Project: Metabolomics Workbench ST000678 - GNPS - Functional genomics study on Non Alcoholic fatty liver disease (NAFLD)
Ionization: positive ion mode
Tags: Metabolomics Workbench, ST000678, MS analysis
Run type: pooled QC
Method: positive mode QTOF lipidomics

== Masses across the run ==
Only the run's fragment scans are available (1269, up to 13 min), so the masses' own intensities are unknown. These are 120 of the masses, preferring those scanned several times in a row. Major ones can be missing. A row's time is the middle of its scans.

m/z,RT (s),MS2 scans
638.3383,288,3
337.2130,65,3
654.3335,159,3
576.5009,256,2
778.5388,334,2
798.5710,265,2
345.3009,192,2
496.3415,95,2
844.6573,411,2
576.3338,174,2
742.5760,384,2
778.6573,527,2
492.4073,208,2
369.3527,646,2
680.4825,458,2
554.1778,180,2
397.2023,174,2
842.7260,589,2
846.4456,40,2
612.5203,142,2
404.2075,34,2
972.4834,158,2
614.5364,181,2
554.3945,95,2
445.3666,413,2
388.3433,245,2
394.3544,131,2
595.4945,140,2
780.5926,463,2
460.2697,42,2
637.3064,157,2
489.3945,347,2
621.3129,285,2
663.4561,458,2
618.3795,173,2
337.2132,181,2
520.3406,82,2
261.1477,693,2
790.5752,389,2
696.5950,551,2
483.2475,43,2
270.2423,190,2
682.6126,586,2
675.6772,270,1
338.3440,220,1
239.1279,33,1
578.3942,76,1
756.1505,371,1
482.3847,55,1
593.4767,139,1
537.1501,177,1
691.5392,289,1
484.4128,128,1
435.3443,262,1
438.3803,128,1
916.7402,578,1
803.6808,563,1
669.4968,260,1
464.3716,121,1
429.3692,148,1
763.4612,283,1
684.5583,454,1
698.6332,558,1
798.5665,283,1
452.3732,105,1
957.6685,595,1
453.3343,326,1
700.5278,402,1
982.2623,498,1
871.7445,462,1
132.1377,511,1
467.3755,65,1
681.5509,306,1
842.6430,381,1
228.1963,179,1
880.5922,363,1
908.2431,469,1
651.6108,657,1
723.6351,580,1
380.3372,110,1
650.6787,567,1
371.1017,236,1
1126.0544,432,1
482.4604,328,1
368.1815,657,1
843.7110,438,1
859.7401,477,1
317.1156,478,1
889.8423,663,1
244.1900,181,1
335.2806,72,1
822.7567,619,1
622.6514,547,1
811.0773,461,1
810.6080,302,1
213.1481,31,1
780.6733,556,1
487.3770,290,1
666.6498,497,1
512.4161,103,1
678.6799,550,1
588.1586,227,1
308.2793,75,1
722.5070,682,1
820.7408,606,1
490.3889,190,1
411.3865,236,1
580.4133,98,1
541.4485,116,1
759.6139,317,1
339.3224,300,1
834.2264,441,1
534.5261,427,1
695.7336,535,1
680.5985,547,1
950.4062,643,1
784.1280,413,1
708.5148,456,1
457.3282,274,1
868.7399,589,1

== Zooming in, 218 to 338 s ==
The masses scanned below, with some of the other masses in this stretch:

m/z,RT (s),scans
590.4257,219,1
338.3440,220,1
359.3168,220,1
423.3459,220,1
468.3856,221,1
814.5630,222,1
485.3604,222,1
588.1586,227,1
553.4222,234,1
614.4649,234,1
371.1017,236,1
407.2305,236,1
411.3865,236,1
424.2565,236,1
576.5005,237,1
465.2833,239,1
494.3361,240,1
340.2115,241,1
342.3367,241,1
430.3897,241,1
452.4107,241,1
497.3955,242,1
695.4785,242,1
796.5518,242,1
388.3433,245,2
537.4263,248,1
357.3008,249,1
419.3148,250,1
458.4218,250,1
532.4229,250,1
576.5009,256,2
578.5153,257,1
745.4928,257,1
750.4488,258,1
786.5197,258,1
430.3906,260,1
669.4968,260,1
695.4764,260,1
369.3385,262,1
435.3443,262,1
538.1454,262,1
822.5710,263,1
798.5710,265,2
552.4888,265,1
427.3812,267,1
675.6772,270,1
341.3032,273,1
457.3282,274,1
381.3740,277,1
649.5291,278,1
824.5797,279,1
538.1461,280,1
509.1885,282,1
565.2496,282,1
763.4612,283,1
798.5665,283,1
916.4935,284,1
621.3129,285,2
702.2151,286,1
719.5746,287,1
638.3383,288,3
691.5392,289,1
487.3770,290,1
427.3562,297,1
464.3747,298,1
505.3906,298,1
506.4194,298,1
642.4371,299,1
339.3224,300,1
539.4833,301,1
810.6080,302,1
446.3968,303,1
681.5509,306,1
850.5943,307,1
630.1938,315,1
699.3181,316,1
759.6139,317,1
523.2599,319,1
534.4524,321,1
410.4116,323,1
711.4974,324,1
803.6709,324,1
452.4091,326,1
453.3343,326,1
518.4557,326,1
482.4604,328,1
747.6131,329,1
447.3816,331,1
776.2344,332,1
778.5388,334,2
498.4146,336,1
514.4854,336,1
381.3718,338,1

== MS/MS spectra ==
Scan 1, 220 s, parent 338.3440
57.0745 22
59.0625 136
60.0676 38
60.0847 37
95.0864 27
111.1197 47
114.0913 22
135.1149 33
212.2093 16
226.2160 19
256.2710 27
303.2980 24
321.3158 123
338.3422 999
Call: Ion formula C22H44NO+; adduct and structure open. This scan alone may not settle the call.

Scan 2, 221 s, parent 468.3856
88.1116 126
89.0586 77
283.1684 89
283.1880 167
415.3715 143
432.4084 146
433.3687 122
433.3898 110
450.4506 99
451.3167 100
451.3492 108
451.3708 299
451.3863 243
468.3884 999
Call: Precursor loses HCl to 432.4084. Low-mass fragments fit 89.0586 C4H9O2+, 88.1116 C5H14N+. Commonly read as 89.0586 (polyethylene glycol unit), though other structures fit.

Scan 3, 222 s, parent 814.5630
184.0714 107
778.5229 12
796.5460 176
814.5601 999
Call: A weak lead: PC 36:4;O2, C44H80NO10P, [M+H]+. This scan alone may not settle the call.
Assigned peaks: 796.5460: C44H79NO9P+ loss of H2O | 814.5601: C44H81NO10P+ (precursor)

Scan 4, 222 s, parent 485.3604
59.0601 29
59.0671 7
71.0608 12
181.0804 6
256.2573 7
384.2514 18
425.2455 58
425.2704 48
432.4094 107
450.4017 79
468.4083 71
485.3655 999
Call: Low-mass fragments fit 71.0608 C3H7N2+, 59.0601 C2H7N2+.

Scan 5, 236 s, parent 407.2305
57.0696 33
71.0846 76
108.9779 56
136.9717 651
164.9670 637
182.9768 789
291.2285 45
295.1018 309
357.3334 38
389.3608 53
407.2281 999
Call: C20H39O4S2+; most likely C20H38O4S2 as [M+H]+. No structure assigned.
Chance of each structure for C20H38O4S2 [M+H]+: CCCCC(CC)COC(=O)CSSCC(=O)OCC(CC)CCCC 36% | CCCCC(C)CCOC(=O)CSSCC(=O)OCCC(C)CCCC 5% | CC(C)CCC(C)COC(=O)CSSCC(=O)OCC(C)CCC(C)C 5% | octyl 2-[(2-octoxy-2-oxoethyl)disulfanyl]acetate, CCCCCCCCOC(=O)CSSCC(=O)OCCCCCCCC 4% | CCCC(C)C(C)COC(=O)CSSCC(=O)OCC(C)C(C)CCC 4% | something else 46%
Assigned peaks: 57.0696: C4H9+ | 71.0846: C5H11+ | 108.9779: C2H5OS2+ | 136.9717: C3H5O2S2+ | 164.9670: C4H5O3S2+ | 182.9768: C4H7O4S2+ | 295.1018: C12H23O4S2+ loss of C8H16 | 407.2281: C20H39O4S2+ (precursor)

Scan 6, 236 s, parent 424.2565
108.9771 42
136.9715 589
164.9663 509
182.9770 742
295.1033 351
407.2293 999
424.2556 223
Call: Appears at about the same time as scan 5, and together they fit one molecule, C20H38O4S2, as [M+H]+ there and [M+NH4]+ here. That would make the ion C20H42NO4S2+.
Chance of each structure for C20H38O4S2 [M+NH4]+: CCCCC(CC)COC(=O)CSSCC(=O)OCC(CC)CCCC 29% | CC(C)CCCCCOC(=O)CSSCC(=O)OCCCCCC(C)C 14% | octyl 2-[(2-octoxy-2-oxoethyl)disulfanyl]acetate, CCCCCCCCOC(=O)CSSCC(=O)OCCCCCCCC 7% | CCCCC(C)CCOC(=O)CSSCC(=O)OCCC(C)CCCC 4% | CC(C)CCC(C)COC(=O)CSSCC(=O)OCC(C)CCC(C)C 3% | something else 43%
Assigned peaks: 108.9771: C2H5OS2+ | 136.9715: C3H5O2S2+ | 164.9663: C4H5O3S2+ | 182.9770: C4H7O4S2+ | 295.1033: C12H23O4S2+ loss of C8H19N | 407.2293: C20H39O4S2+ loss of NH3 | 424.2556: C20H42NO4S2+ (precursor)

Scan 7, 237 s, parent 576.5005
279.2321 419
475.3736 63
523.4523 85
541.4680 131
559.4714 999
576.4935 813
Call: C36H66NO4+; most likely C36H62O4 as [M+NH4]+. No structure assigned.
Assigned peaks: 279.2321: C18H31O2+ | 523.4523: C36H59O2+ loss of 2 H2O + NH3 | 559.4714: C36H63O4+ loss of NH3 | 576.4935: C36H66NO4+ (precursor)

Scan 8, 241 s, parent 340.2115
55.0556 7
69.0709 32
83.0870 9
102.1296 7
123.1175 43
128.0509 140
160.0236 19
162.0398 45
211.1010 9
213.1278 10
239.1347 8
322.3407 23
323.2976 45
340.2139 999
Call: Low-mass fragments fit 123.1175 C9H15+, 69.0709 C5H9+.

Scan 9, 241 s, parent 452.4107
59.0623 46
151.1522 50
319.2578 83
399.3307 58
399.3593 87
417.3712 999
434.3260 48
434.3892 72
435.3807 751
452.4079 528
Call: C28H54NO3+; most likely C28H50O3 as [M+NH4]+. No structure assigned.
Chance of each structure for C28H50O3 [M+NH4]+: 15-(5-nonylfuran-2-yl)pentadecanoic acid, CCCCCCCCCc1ccc(CCCCCCCCCCCCCCC(=O)O)o1 40% | something else 60%
Assigned peaks: 399.3593: C28H47O+ loss of 2 H2O + NH3 | 417.3712: C28H49O2+ loss of H2O + NH3 | 435.3807: C28H51O3+ loss of NH3 | 452.4079: C28H54NO3+ (precursor)

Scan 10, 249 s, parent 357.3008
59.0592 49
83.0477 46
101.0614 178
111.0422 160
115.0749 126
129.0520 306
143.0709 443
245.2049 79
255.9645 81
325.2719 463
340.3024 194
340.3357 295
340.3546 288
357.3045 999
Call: Precursor loses CH4O to 325.2719. Low-mass fragments fit 143.0709 C7H11O3+, 59.0592 C2H7N2+.

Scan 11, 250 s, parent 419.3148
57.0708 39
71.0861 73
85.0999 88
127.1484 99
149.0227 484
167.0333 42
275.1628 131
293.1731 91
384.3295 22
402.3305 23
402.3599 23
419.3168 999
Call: Likely Diisononyl phthalate, CC(C)CCCCCCOC(=O)c1ccccc1C(=O)OCCCCCCC(C)C or a close isomer (C26H42O4, [M+H]+). Likely class: Benzene and substituted derivatives.
Assigned peaks: 57.0708: C4H9+ | 71.0861: C5H11+ | 127.1484: C9H19+ | 149.0227: C8H5O3+ | 167.0333: C8H7O4+ | 275.1628: C17H23O3+ loss of C9H20O | 293.1731: C17H25O4+ loss of C9H18 | 419.3168: C26H43O4+ (precursor)

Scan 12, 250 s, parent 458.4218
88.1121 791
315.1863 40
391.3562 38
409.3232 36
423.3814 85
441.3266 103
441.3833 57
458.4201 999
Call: Precursor loses H2O + NH3 to 423.3814. Ranked ion formulas (unconfirmed): C27H56NO4+ 0.64. Assuming C27H56NO4+: assigned ions: 423.3814 C27H51O3+, 391.3562 C26H47O2+.

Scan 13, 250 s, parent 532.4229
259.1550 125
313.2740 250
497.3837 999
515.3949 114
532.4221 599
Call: Precursor loses NH3 to 515.3949, H2O + NH3 to 497.3837. Ranked ion formulas (unconfirmed): C29H58NO7+ 0.85. Top candidate: [M+NH4]+ of C29H54O7. Assuming C29H58NO7+: fragments: 515.3949 C29H55O7+, 497.3837 C29H53O6+, 313.2740 C19H37O3+, 259.1550 C13H23O5+.

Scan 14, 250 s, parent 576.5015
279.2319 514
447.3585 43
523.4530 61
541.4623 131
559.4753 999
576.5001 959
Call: C36H66NO4+; most likely C36H62O4 as [M+NH4]+. No structure assigned.

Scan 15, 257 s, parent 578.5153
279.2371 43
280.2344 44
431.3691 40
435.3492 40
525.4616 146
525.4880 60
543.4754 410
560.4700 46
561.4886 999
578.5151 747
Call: C36H68NO4+; most likely C36H64O4 as [M+NH4]+. No structure assigned. Likely class: Fatty Acyls.
Assigned peaks: 435.3492: C27H47O4+ loss of C9H21N | 525.4880: C33H65O4+ loss of C3H3N | 543.4754: C36H63O3+ loss of H2O + NH3 | 561.4886: C36H65O4+ loss of NH3 | 578.5151: C36H68NO4+ (precursor)

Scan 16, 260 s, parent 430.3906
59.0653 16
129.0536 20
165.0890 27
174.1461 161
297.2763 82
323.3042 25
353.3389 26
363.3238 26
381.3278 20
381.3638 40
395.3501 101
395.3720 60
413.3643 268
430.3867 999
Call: Ion formula C25H52NO4+; adduct and structure open. Likely class: Fatty Acyls. This scan alone may not settle the call.
Assigned peaks: 129.0536: C6H9O3+ | 297.2763: C19H37O2+ loss of C6H15NO2 | 353.3389: C23H45O2+ loss of C2H7NO2 | 363.3238: C24H43O2+ | 395.3501: C25H47O3+ loss of H2O + NH3 | 413.3643: C25H49O4+ loss of NH3 | 430.3867: C25H52NO4+ (precursor)

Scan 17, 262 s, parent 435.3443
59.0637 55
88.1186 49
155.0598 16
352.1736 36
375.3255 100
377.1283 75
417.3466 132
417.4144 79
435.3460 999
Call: Best ion formula, uncertain: C25H48NaO4+. Another ion of the same compound would help confirm this.

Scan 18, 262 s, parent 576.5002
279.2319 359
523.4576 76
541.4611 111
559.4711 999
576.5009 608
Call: C36H66NO4+; most likely C36H62O4 as [M+NH4]+. No structure assigned.
Assigned peaks: 279.2319: C18H31O2+ | 541.4611: C36H61O3+ loss of H2O + NH3 | 559.4711: C36H63O4+ loss of NH3 | 576.5009: C36H66NO4+ (precursor)

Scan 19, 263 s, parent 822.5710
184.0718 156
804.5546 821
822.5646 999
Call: Likely the lipid PC 38:6;O (C46H80NO9P, [M+H]+).
Assigned peaks: 184.0718: C5H15NO4P+ | 804.5546: C46H79NO8P+ loss of H2O | 822.5646: C46H81NO9P+ (precursor)

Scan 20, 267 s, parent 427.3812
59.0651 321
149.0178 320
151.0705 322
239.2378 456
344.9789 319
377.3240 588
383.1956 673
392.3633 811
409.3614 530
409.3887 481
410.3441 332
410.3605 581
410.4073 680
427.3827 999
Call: Unknown.

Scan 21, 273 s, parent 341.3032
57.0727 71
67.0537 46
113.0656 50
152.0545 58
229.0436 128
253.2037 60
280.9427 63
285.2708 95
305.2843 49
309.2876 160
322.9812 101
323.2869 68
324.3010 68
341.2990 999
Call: Low-mass fragments fit 67.0537 C5H7+.

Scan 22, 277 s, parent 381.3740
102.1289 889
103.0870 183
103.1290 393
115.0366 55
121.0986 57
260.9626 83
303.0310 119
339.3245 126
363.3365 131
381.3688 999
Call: Precursor loses C3H6 to 339.3245. Low-mass fragments fit 103.0870 C4H11N2O+.

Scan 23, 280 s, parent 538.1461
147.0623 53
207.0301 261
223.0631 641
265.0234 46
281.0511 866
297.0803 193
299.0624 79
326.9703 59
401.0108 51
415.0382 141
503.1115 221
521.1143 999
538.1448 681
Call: Likely siloxane background ion.

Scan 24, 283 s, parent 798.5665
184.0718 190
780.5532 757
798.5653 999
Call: Best ion formula, uncertain: C44H81NO9P+.
Assigned peaks: 184.0718: C5H15NO4P+ | 780.5532: C44H79NO8P+ loss of H2O | 798.5653: C44H81NO9P+ (precursor)

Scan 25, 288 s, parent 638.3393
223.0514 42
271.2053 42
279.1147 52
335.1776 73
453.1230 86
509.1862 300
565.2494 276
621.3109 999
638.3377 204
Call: Best ion formula, uncertain: C33H54NO7P2+.
Chance of each structure for C33H50O7P2 [M+NH4]+: CC(C)(C)c1ccc(OP2OCC3(CO2)COP(=O)(Oc2ccc(C(C)(C)C)cc2C(C)(C)C)OC3)c(C(C)(C)C)c1 39% | something else 61%
Assigned peaks: 223.0514: C11H12O3P+ | 271.2053: C19H27O+ | 453.1230: C21H27O7P2+ loss of C12H27N | 509.1862: C25H35O7P2+ loss of C8H19N | 565.2494: C29H43O7P2+ loss of C4H11N | 621.3109: C33H51O7P2+ loss of NH3 | 638.3377: C33H54NO7P2+ (precursor)

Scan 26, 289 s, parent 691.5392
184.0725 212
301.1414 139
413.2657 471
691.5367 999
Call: Ranked ion formulas (unconfirmed): C37H76N2O7P+ 0.63. Top candidate: [M+H]+ of C37H75N2O7P. Assuming C37H76N2O7P+: fragments: 413.2657 C19H42O7P+, 184.0725 C5H15NO4P+.

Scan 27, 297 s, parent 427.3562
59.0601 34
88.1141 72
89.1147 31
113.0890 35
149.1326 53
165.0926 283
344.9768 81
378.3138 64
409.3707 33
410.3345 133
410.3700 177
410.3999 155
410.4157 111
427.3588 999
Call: Best ion formula, uncertain: C29H47O2+. Another ion of the same compound would help confirm this.

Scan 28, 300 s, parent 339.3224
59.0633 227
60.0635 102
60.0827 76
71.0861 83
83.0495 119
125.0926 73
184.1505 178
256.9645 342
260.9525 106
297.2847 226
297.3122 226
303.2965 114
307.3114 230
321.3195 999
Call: Low-mass fragments fit 83.0495 C5H7O+, 71.0861 C5H11+.

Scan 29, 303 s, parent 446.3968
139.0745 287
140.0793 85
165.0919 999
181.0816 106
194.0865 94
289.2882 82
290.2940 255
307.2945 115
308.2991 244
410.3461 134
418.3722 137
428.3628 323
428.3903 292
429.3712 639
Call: Low-mass fragments fit 165.0919 C10H13O2+.

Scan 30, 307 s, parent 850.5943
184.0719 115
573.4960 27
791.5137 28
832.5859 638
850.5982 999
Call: Likely the lipid PC 40:6;O (C48H84NO9P, [M+H]+).
Assigned peaks: 184.0719: C5H15NO4P+ | 832.5859: C48H83NO8P+ loss of H2O | 850.5982: C48H85NO9P+ (precursor)

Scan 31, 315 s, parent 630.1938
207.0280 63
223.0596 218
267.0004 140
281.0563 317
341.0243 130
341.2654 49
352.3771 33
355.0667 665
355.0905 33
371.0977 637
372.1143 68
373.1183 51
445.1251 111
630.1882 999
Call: Likely siloxane background ion.

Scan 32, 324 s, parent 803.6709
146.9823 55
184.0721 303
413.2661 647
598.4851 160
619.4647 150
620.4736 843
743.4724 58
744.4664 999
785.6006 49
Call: Best ion formula, uncertain: C45H92N2O7P+.
Assigned peaks: 184.0721: C5H15NO4P+ | 619.4647: C34H68O7P+ loss of C11H24N2

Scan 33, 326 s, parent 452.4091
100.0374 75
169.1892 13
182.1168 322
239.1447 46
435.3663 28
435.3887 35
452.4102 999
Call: Ranked ion formulas (unconfirmed): C28H54NO3+ 0.32.

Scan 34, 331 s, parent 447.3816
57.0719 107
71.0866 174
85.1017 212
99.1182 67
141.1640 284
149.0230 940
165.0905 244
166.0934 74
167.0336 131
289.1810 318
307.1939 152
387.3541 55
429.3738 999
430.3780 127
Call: Tentatively Tocopherylquinone, CC1=C(C)C(=O)C(CCC(C)(O)CCCC(C)CCCC(C)CCCC(C)C)=C(C)C1=O or a related isomer (C29H50O3, [M+H]+).

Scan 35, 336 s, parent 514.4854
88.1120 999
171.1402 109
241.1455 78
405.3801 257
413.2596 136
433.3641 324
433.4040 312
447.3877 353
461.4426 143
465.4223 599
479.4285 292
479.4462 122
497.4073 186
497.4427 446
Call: Precursor loses H2O + NH3 to 479.4462. Low-mass fragments fit 88.1120 C5H14N+.

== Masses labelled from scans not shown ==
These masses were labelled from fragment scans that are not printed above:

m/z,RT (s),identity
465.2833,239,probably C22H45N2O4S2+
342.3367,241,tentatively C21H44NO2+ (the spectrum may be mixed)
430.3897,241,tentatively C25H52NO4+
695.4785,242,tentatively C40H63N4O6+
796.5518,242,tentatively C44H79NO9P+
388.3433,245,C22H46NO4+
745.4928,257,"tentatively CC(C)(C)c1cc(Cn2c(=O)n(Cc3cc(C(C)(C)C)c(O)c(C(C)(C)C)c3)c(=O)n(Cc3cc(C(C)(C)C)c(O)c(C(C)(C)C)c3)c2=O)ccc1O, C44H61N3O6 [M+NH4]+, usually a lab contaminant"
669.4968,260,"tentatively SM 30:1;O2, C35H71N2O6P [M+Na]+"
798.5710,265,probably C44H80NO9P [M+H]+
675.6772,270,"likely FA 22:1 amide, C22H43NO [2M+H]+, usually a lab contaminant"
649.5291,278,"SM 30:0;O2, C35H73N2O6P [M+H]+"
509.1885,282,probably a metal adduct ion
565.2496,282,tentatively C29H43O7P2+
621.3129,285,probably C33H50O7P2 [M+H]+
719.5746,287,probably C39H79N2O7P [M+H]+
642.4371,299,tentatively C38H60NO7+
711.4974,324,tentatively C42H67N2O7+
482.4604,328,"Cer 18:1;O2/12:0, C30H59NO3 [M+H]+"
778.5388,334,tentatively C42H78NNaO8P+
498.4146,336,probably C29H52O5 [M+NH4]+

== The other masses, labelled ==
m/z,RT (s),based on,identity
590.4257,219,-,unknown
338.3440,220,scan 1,probably C22H44NO+
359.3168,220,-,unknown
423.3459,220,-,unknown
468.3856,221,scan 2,unknown
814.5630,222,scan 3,"tentatively PC 36:4;O2, C44H80NO10P [M+H]+"
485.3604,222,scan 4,unknown
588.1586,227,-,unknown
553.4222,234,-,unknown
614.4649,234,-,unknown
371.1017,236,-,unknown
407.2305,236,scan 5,probably C20H38O4S2 [M+H]+
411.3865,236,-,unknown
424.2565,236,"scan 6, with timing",probably [M+NH4]+ of the molecule that gives 407.2305 (C20H38O4S2)
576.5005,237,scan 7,probably C36H62O4 [M+NH4]+
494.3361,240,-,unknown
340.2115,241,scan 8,unknown
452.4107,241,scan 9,probably C28H50O3 [M+NH4]+
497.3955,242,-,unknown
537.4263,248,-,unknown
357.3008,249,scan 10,unknown
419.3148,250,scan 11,"likely Diisononyl phthalate or an isomer, C26H42O4 [M+H]+, usually a lab contaminant"
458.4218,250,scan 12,unknown
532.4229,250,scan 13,unknown
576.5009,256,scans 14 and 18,probably C36H62O4 [M+NH4]+
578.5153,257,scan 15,probably C36H64O4 [M+NH4]+
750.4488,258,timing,"probably [M+Na]+ of the molecule that gives 745.4928 (C44H61N3O6), usually a lab contaminant"
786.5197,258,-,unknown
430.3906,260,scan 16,probably C25H52NO4+
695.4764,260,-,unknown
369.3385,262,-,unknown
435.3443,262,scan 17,tentatively C25H48NaO4+
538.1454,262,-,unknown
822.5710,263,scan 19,"likely PC 38:6;O, C46H80NO9P [M+H]+"
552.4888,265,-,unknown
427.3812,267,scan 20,unknown
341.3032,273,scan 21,unknown
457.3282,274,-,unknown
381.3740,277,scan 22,unknown
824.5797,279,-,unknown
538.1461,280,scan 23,probably a siloxane background ion
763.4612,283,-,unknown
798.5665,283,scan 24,tentatively C44H81NO9P+
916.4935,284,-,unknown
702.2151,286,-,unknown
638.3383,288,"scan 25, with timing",probably [M+NH4]+ of the molecule that gives 621.3129 (C33H50O7P2)
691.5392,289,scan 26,unknown
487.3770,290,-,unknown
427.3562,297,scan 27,tentatively C29H47O2+
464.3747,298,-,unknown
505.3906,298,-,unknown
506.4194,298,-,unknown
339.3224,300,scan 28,unknown
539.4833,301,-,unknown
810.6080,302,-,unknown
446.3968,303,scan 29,unknown
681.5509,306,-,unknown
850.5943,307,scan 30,"likely PC 40:6;O, C48H84NO9P [M+H]+"
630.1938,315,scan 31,probably a siloxane background ion
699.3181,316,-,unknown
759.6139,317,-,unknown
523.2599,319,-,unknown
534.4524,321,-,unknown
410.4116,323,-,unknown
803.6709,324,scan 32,tentatively C45H92N2O7P+
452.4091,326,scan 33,unknown
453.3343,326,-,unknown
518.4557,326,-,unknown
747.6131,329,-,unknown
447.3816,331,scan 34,"tentatively Tocopherylquinone or an isomer, C29H50O3 [M+H]+"
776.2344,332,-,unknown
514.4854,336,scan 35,unknown
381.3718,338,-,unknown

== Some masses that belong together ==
- At 236 s, 2 masses probably come from one molecule, C20H38O4S2: 407.2305 [M+H]+ and 424.2565 [M+NH4]+.
- At 257 s, 2 masses probably come from one molecule, tentatively CC(C)(C)c1cc(Cn2c(=O)n(Cc3cc(C(C)(C)C)c(O)c(C(C)(C)C)c3)c(=O)n(Cc3cc(C(C)(C)C)c(O)c(C(C)(C)C)c3)c2=O)ccc1O (C44H61N3O6), usually a lab contaminant: 745.4928 [M+NH4]+ and 750.4488 [M+Na]+.
- At 285 s, 2 masses probably come from one molecule, C33H50O7P2: 621.3129 [M+H]+ and 638.3383 [M+NH4]+.